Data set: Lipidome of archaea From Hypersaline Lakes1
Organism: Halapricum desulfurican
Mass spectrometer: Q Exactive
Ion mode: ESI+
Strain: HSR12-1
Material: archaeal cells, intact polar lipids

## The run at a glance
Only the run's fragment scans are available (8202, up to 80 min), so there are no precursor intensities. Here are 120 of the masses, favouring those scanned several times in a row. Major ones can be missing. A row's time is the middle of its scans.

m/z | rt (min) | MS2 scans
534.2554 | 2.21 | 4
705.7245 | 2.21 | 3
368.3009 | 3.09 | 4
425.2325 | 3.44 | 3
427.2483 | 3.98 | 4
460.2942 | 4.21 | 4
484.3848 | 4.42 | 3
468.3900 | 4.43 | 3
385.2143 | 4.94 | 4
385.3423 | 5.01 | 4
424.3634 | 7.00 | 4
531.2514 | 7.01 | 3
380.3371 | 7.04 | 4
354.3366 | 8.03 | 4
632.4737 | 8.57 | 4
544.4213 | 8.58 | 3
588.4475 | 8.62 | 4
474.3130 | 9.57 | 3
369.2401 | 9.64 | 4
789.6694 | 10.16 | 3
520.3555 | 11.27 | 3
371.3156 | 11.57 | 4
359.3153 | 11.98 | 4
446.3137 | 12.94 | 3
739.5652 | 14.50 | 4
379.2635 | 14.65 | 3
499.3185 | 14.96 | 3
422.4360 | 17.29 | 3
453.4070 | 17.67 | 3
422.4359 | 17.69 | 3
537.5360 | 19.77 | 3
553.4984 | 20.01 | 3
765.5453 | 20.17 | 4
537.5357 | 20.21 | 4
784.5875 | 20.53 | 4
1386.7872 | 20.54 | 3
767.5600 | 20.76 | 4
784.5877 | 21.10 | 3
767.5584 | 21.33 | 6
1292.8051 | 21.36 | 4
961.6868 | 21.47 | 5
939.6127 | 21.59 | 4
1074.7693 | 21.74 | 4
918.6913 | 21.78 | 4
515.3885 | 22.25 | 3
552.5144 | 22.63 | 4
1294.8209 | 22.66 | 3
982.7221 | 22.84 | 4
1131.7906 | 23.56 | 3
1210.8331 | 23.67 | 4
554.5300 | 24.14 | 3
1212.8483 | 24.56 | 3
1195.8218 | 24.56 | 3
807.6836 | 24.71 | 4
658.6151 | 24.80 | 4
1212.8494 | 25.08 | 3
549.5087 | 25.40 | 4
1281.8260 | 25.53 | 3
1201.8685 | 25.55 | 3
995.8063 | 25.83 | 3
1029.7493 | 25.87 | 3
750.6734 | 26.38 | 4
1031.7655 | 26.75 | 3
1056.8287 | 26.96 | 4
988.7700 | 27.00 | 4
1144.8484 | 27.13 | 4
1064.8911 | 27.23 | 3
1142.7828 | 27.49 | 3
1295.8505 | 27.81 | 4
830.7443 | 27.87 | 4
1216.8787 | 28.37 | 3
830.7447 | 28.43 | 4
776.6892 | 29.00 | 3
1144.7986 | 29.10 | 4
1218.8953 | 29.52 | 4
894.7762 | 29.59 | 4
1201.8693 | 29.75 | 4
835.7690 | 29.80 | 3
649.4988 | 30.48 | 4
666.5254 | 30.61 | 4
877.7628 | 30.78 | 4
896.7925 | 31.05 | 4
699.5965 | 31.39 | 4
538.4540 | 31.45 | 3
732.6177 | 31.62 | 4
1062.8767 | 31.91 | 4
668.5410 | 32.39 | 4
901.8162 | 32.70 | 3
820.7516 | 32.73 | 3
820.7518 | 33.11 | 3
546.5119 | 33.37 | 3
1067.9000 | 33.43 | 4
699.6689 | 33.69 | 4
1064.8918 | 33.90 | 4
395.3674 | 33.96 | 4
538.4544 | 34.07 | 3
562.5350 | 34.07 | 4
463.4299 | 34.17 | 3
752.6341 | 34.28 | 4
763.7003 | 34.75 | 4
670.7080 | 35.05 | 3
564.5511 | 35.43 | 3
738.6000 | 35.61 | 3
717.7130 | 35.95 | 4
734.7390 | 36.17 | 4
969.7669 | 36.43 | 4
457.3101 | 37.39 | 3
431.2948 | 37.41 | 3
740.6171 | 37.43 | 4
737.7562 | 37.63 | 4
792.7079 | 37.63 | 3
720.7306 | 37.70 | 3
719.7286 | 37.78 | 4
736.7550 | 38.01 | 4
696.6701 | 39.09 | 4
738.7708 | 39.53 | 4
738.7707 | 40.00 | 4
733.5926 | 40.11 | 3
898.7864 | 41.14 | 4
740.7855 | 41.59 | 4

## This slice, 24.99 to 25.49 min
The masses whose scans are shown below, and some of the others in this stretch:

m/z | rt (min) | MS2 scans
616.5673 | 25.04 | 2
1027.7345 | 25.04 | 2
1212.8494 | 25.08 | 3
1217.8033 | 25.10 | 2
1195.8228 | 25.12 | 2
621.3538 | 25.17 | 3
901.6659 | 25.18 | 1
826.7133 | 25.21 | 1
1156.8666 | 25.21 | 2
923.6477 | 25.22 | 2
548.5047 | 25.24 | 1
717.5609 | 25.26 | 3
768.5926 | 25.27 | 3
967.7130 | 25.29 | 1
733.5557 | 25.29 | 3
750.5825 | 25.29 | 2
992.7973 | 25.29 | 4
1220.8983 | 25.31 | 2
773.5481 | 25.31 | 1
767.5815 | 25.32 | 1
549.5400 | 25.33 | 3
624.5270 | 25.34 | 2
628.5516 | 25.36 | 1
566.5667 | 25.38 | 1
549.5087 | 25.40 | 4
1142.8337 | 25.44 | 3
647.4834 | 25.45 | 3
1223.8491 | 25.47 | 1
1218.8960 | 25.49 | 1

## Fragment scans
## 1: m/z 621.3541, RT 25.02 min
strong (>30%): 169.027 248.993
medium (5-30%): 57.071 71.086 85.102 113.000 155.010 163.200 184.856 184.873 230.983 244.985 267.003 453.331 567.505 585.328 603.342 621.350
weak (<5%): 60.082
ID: Fragment formulas: 169.027 C4H10O5P+, 155.010 C3H8O5P+, 71.086 C5H11+. Likely formula C27H58O11P2 ([M+H]+, ion C27H59O11P2+).

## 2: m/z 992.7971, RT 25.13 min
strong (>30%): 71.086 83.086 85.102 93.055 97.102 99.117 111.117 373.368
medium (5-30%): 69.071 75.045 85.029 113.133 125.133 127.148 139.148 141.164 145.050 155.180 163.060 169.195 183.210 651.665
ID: Small ions: 111.117 C8H15+, 97.102 C7H13+, 93.055 C3H9O3+, 85.102 C6H13+, 71.086 C5H11+.

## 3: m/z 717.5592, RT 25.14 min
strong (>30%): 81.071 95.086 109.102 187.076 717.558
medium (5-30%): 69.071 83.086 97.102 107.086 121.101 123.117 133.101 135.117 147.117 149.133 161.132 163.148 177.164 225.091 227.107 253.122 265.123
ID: Small ions: 121.101 C9H13+, 109.102 C8H13+, 107.086 C8H11+, 95.086 C7H11+, 81.071 C6H9+.

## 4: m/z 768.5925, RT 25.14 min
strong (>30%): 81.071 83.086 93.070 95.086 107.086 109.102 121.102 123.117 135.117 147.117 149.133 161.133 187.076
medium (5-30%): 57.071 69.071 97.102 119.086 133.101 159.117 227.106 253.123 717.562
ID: Assigned product ions: 187.076 C12H11O2+, 95.086 C7H11+. Likely formula C51H74O4 ([M+NH4]+, ion C51H78NO4+).

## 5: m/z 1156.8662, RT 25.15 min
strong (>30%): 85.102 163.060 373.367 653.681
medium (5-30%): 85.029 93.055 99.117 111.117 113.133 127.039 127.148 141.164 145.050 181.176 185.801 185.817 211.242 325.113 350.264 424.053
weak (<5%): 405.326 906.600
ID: Peaks explained: 163.060 C6H11O5+, 85.102 C6H13+. Likely formula C61H118O18 ([M+NH4]+, ion C61H122NO18+). Class: Prenol lipids.
Ranked candidates for C61H118O18 [M+NH4]+: CC(C)CCCC(C)CCCC(C)CCCC(C)CCOCC(COC1OC(CO)C(OC2OC(CO)C(OC3OC(CO)C(O)C(O)C3O)C(O)C2O)C(O)C1O)OCCC(C)CCCC(C)CCCC(C)CCCC(C)C, p=7% | CC(C)CCCC(C)CCCC(C)CCCC(C)CCOCC(COC1OC(CO)C(O)C(O)C1OC1OC(COC2OC(CO)C(O)C(O)C2O)C(O)C(O)C1O)OCCC(C)CCCC(C)CCCC(C)CCCC(C)C, p=7% | CC(C)CCCC(C)CCCC(C)CCCC(C)CCOCC(COC1OC(COC2OC(COC3OC(CO)C(O)C(O)C3O)C(O)C(O)C2O)C(O)C(O)C1O)OCCC(C)CCCC(C)CCCC(C)CCCC(C)C, p=7% | CC(C)CCCC(C)CCCC(C)CCCC(C)CCOCC(COCCC(C)CCCC(C)CCCC(C)CCCC(C)C)OC1OC(CO)C(OC2OC(CO)C(OC3OC(CO)C(O)C(O)C3O)C(O)C2O)C(O)C1O, p=4% | CC(C)CCCC(C)CCCC(C)CCCC(C)CCOCC(COCCC(C)CCCC(C)CCCC(C)CCCC(C)C)OC1OC(CO)C(OC2OC(CO)C(O)(C3OC(CO)C(O)C(O)C3O)C(O)C2O)C(O)C1O, p=4% | not listed, p=71%

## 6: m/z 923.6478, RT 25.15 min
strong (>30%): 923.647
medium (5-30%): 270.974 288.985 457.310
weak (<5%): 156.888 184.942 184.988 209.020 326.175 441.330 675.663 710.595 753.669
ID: The ion is C47H98NaO11P2+.

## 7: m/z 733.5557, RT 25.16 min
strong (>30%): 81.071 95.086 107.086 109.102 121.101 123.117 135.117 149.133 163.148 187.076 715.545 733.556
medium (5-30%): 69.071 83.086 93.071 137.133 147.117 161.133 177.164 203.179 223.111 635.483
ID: Fragment formulas: 187.076 C12H11O2+, 81.071 C6H9+. Ion formula probably C51H73O3+.

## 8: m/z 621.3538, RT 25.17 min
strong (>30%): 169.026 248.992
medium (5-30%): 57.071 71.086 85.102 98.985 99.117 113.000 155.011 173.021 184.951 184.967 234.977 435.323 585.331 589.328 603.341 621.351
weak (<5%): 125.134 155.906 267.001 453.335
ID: Assigned product ions: 169.026 C4H10O5P+, 155.011 C3H8O5P+, 71.086 C5H11+. Likely formula C27H58O11P2 ([M+H]+, ion C27H59O11P2+).

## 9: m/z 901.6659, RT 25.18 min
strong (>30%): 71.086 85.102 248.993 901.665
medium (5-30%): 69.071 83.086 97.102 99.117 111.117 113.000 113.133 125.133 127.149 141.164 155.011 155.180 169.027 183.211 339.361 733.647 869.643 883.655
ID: Losses from the precursor: CH4O to 869.643. Fragment formulas: 111.117 C8H15+, 99.117 C7H15+, 85.102 C6H13+, 71.086 C5H11+. [M+H]+ of C47H98O11P2; a weak lead is PGP-Me, COP(=O)(O)OCC(O)COP(=O)(O)OCC(COCCC(C)CCCC(C)CCCC(C)CCCC(C)C)OCCC(C)CCCC(C)CCCC(C)CCCC(C)C or something close to it.

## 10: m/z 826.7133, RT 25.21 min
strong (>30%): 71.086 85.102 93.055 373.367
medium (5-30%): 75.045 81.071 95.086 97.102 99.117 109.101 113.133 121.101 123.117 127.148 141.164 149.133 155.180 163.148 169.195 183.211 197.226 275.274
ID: Assigned ions: 93.055 C3H9O3+, 85.102 C6H13+, 71.086 C5H11+. Ion formula probably C49H96NO8+.

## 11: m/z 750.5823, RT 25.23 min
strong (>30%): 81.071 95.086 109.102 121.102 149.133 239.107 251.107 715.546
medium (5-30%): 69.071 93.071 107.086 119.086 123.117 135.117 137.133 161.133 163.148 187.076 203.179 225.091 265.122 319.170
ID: Fragments: 95.086 C7H11+, 81.071 C6H9+. Likely formula C51H72O3 ([M+NH4]+, ion C51H76NO3+). Class: Prenol lipids.

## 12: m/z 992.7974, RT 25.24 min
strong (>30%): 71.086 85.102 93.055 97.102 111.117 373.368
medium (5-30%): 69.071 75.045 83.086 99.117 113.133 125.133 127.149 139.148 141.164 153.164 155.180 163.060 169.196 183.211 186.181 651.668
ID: Small ions: 125.133 C9H17+, 111.117 C8H15+, 97.102 C7H13+, 93.055 C3H9O3+, 85.102 C6H13+.

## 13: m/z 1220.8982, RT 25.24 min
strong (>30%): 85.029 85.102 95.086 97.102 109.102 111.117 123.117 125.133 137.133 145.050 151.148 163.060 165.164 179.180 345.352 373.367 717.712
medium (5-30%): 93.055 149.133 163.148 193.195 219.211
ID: Small ions: 111.117 C8H15+, 109.102 C8H13+, 97.102 C7H13+, 95.086 C7H11+, 85.102 C6H13+.

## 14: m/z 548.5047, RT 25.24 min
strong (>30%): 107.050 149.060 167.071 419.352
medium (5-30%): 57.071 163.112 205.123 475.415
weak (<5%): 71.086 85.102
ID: Assigned ions: 205.123 C13H17O2+, 167.071 C9H11O3+, 163.112 C11H15O+, 149.060 C9H9O2+, 107.050 C7H7O+, 57.071 C4H9+. Likely Irganox 1076, CCCCCCCCCCCCCCCCCCOC(=O)CCc1cc(C(C)(C)C)c(O)c(C(C)(C)C)c1 or a close isomer (C35H62O3, [M+NH4]+). Class: Fatty Acyls.

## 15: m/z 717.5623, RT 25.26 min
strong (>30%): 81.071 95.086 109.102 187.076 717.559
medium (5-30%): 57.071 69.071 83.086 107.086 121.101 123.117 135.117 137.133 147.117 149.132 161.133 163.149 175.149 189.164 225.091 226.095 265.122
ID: Small ions: 135.117 C10H15+, 109.102 C8H13+, 95.086 C7H11+, 83.086 C6H11+, 81.071 C6H9+.

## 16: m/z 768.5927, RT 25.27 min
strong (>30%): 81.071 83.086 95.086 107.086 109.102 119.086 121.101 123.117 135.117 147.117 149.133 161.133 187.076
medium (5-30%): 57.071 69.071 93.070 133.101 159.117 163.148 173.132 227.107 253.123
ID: Assigned ions: 187.076 C12H11O2+, 161.133 C12H17+, 121.101 C9H13+, 109.102 C8H13+, 95.086 C7H11+, 81.071 C6H9+. Likely formula C51H74O4 ([M+NH4]+, ion C51H78NO4+).

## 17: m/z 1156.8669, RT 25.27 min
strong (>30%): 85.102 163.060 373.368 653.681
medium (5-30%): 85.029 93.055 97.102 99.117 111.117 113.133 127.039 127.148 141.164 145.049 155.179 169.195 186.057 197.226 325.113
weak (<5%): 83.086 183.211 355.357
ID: Fragment formulas: 163.060 C6H11O5+, 145.049 C6H9O4+, 99.117 C7H15+, 93.055 C3H9O3+, 85.102 C6H13+, 85.029 C4H5O2+. Likely formula C61H118O18 ([M+NH4]+, ion C61H122NO18+). Class: Prenol lipids.
Ranked candidates for C61H118O18 [M+NH4]+: CC(C)CCCC(C)CCCC(C)CCCC(C)CCOCC(COC1OC(CO)C(OC2OC(CO)C(OC3OC(CO)C(O)C(O)C3O)C(O)C2O)C(O)C1O)OCCC(C)CCCC(C)CCCC(C)CCCC(C)C, p=8% | CC(C)CCCC(C)CCCC(C)CCCC(C)CCOCC(COC1OC(CO)C(O)C(O)C1OC1OC(COC2OC(CO)C(O)C(O)C2O)C(O)C(O)C1O)OCCC(C)CCCC(C)CCCC(C)CCCC(C)C, p=8% | CC(C)CCCC(C)CCCC(C)CCCC(C)CCOCC(COC1OC(COC2OC(COC3OC(CO)C(O)C(O)C3O)C(O)C(O)C2O)C(O)C(O)C1O)OCCC(C)CCCC(C)CCCC(C)CCCC(C)C, p=8% | CC(C)CCCC(C)CCCC(C)CCCC(C)CCOCC(COCCC(C)CCCC(C)CCCC(C)CCCC(C)C)OC1OC(CO)C(OC2OC(CO)C(OC3OC(CO)C(O)C(O)C3O)C(O)C2O)C(O)C1O, p=4% | CC(C)CCCC(C)CCCC(C)CCCC(C)CCOCC(COCCC(C)CCCC(C)CCCC(C)CCCC(C)C)OC1OC(CO)C(OC2OC(CO)C(O)(C3OC(CO)C(O)C(O)C3O)C(O)C2O)C(O)C1O, p=4% | not listed, p=68%

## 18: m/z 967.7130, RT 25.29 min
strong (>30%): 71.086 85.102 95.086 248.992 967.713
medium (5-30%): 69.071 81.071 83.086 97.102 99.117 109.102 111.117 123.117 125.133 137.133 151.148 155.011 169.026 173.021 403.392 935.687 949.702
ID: Small ions: 97.102 C7H13+, 95.086 C7H11+, 85.102 C6H13+, 83.086 C6H11+, 81.071 C6H9+.

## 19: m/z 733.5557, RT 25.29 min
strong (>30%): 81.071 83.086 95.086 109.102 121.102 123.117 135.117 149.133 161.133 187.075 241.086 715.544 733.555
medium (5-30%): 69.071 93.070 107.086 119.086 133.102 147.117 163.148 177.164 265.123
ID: Assigned ions: 187.075 C12H11O2+, 81.071 C6H9+. Ion formula probably C51H73O3+.

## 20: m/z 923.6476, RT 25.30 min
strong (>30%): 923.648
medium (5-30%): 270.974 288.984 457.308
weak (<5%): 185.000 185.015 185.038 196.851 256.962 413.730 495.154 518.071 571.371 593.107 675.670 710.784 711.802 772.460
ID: The ion is C47H98NaO11P2+. A better scan would help confirm this.

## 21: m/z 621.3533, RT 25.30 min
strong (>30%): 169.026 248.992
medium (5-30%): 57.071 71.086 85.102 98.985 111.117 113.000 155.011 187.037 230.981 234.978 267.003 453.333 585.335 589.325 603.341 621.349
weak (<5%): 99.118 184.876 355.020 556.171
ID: Fragments: 169.026 C4H10O5P+, 155.011 C3H8O5P+, 71.086 C5H11+, 57.071 C4H9+. Likely formula C27H58O11P2 ([M+H]+, ion C27H59O11P2+).

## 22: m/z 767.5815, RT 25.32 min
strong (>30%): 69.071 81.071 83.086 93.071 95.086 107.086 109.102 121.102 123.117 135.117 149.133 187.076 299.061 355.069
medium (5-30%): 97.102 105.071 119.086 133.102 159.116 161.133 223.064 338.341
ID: The ion is C51H76NO4+. Class: Prenol lipids. The selected precursor is its M+1 isotope peak.

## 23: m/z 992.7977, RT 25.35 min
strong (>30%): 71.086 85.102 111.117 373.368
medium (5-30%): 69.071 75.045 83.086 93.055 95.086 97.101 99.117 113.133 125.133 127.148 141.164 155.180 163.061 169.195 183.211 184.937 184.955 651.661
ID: Small ions: 113.133 C8H17+, 111.117 C8H15+, 97.101 C7H13+, 93.055 C3H9O3+, 85.102 C6H13+.

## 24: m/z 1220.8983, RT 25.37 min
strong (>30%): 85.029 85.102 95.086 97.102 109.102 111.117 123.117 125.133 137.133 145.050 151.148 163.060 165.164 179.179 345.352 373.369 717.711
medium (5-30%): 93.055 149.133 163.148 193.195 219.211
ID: Small ions: 111.117 C8H15+, 109.102 C8H13+, 97.102 C7H13+, 95.086 C7H11+, 85.102 C6H13+.

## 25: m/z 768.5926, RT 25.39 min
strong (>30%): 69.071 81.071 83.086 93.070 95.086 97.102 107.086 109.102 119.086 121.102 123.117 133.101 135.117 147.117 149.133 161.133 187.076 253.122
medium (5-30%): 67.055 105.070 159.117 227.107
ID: Assigned product ions: 187.076 C12H11O2+, 95.086 C7H11+, 81.071 C6H9+. Likely formula C51H74O4 ([M+NH4]+, ion C51H78NO4+).

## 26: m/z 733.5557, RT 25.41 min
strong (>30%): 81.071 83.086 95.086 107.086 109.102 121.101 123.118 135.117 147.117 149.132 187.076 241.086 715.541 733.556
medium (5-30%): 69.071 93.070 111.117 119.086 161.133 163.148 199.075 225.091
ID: Fragment formulas: 187.076 C12H11O2+, 95.086 C7H11+, 81.071 C6H9+. Ion formula probably C51H73O3+.

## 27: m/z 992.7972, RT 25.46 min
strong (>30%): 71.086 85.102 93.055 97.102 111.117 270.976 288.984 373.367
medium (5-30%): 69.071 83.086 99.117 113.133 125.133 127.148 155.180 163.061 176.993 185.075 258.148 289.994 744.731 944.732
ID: Small ions: 111.117 C8H15+, 97.102 C7H13+, 93.055 C3H9O3+, 85.102 C6H13+, 71.086 C5H11+.

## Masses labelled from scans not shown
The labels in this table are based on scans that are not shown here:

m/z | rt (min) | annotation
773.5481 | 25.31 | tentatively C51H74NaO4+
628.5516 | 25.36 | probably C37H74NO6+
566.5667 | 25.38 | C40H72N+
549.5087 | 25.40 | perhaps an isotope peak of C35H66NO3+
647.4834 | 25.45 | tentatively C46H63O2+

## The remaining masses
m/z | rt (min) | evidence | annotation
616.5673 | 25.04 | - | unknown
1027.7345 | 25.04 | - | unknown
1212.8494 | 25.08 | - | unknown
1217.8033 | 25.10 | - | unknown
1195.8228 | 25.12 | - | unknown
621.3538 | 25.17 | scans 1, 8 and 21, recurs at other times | probably C27H58O11P2 [M+H]+ (perhaps background, or a peak's tail)
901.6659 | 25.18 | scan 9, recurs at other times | tentatively PGP-Me or an isomer, C47H98O11P2 [M+H]+ (perhaps background, or a peak's tail)
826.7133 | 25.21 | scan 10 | tentatively C49H96NO8+
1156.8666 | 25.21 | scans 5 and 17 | probably C61H118O18 [M+NH4]+
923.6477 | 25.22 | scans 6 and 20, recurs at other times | probably C47H98NaO11P2+ (perhaps background, or a peak's tail)
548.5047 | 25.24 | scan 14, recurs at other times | likely Irganox 1076 or an isomer, C35H62O3 [M+NH4]+, usually a lab contaminant (perhaps background, or a peak's tail)
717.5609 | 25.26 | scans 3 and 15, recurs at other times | unknown (perhaps background, or a peak's tail)
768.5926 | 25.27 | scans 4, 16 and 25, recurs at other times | probably C51H74O4 [M+NH4]+ (perhaps background, or a peak's tail)
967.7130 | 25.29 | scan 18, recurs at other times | unknown (perhaps background, or a peak's tail)
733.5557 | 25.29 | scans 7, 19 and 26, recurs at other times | tentatively C51H73O3+ (perhaps background, or a peak's tail)
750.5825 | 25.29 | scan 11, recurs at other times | probably C51H72O3 [M+NH4]+ (perhaps background, or a peak's tail)
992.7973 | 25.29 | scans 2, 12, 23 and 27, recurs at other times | unknown (perhaps background, or a peak's tail)
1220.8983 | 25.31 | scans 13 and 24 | unknown
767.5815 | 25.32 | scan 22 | perhaps an isotope peak of C51H76NO4+
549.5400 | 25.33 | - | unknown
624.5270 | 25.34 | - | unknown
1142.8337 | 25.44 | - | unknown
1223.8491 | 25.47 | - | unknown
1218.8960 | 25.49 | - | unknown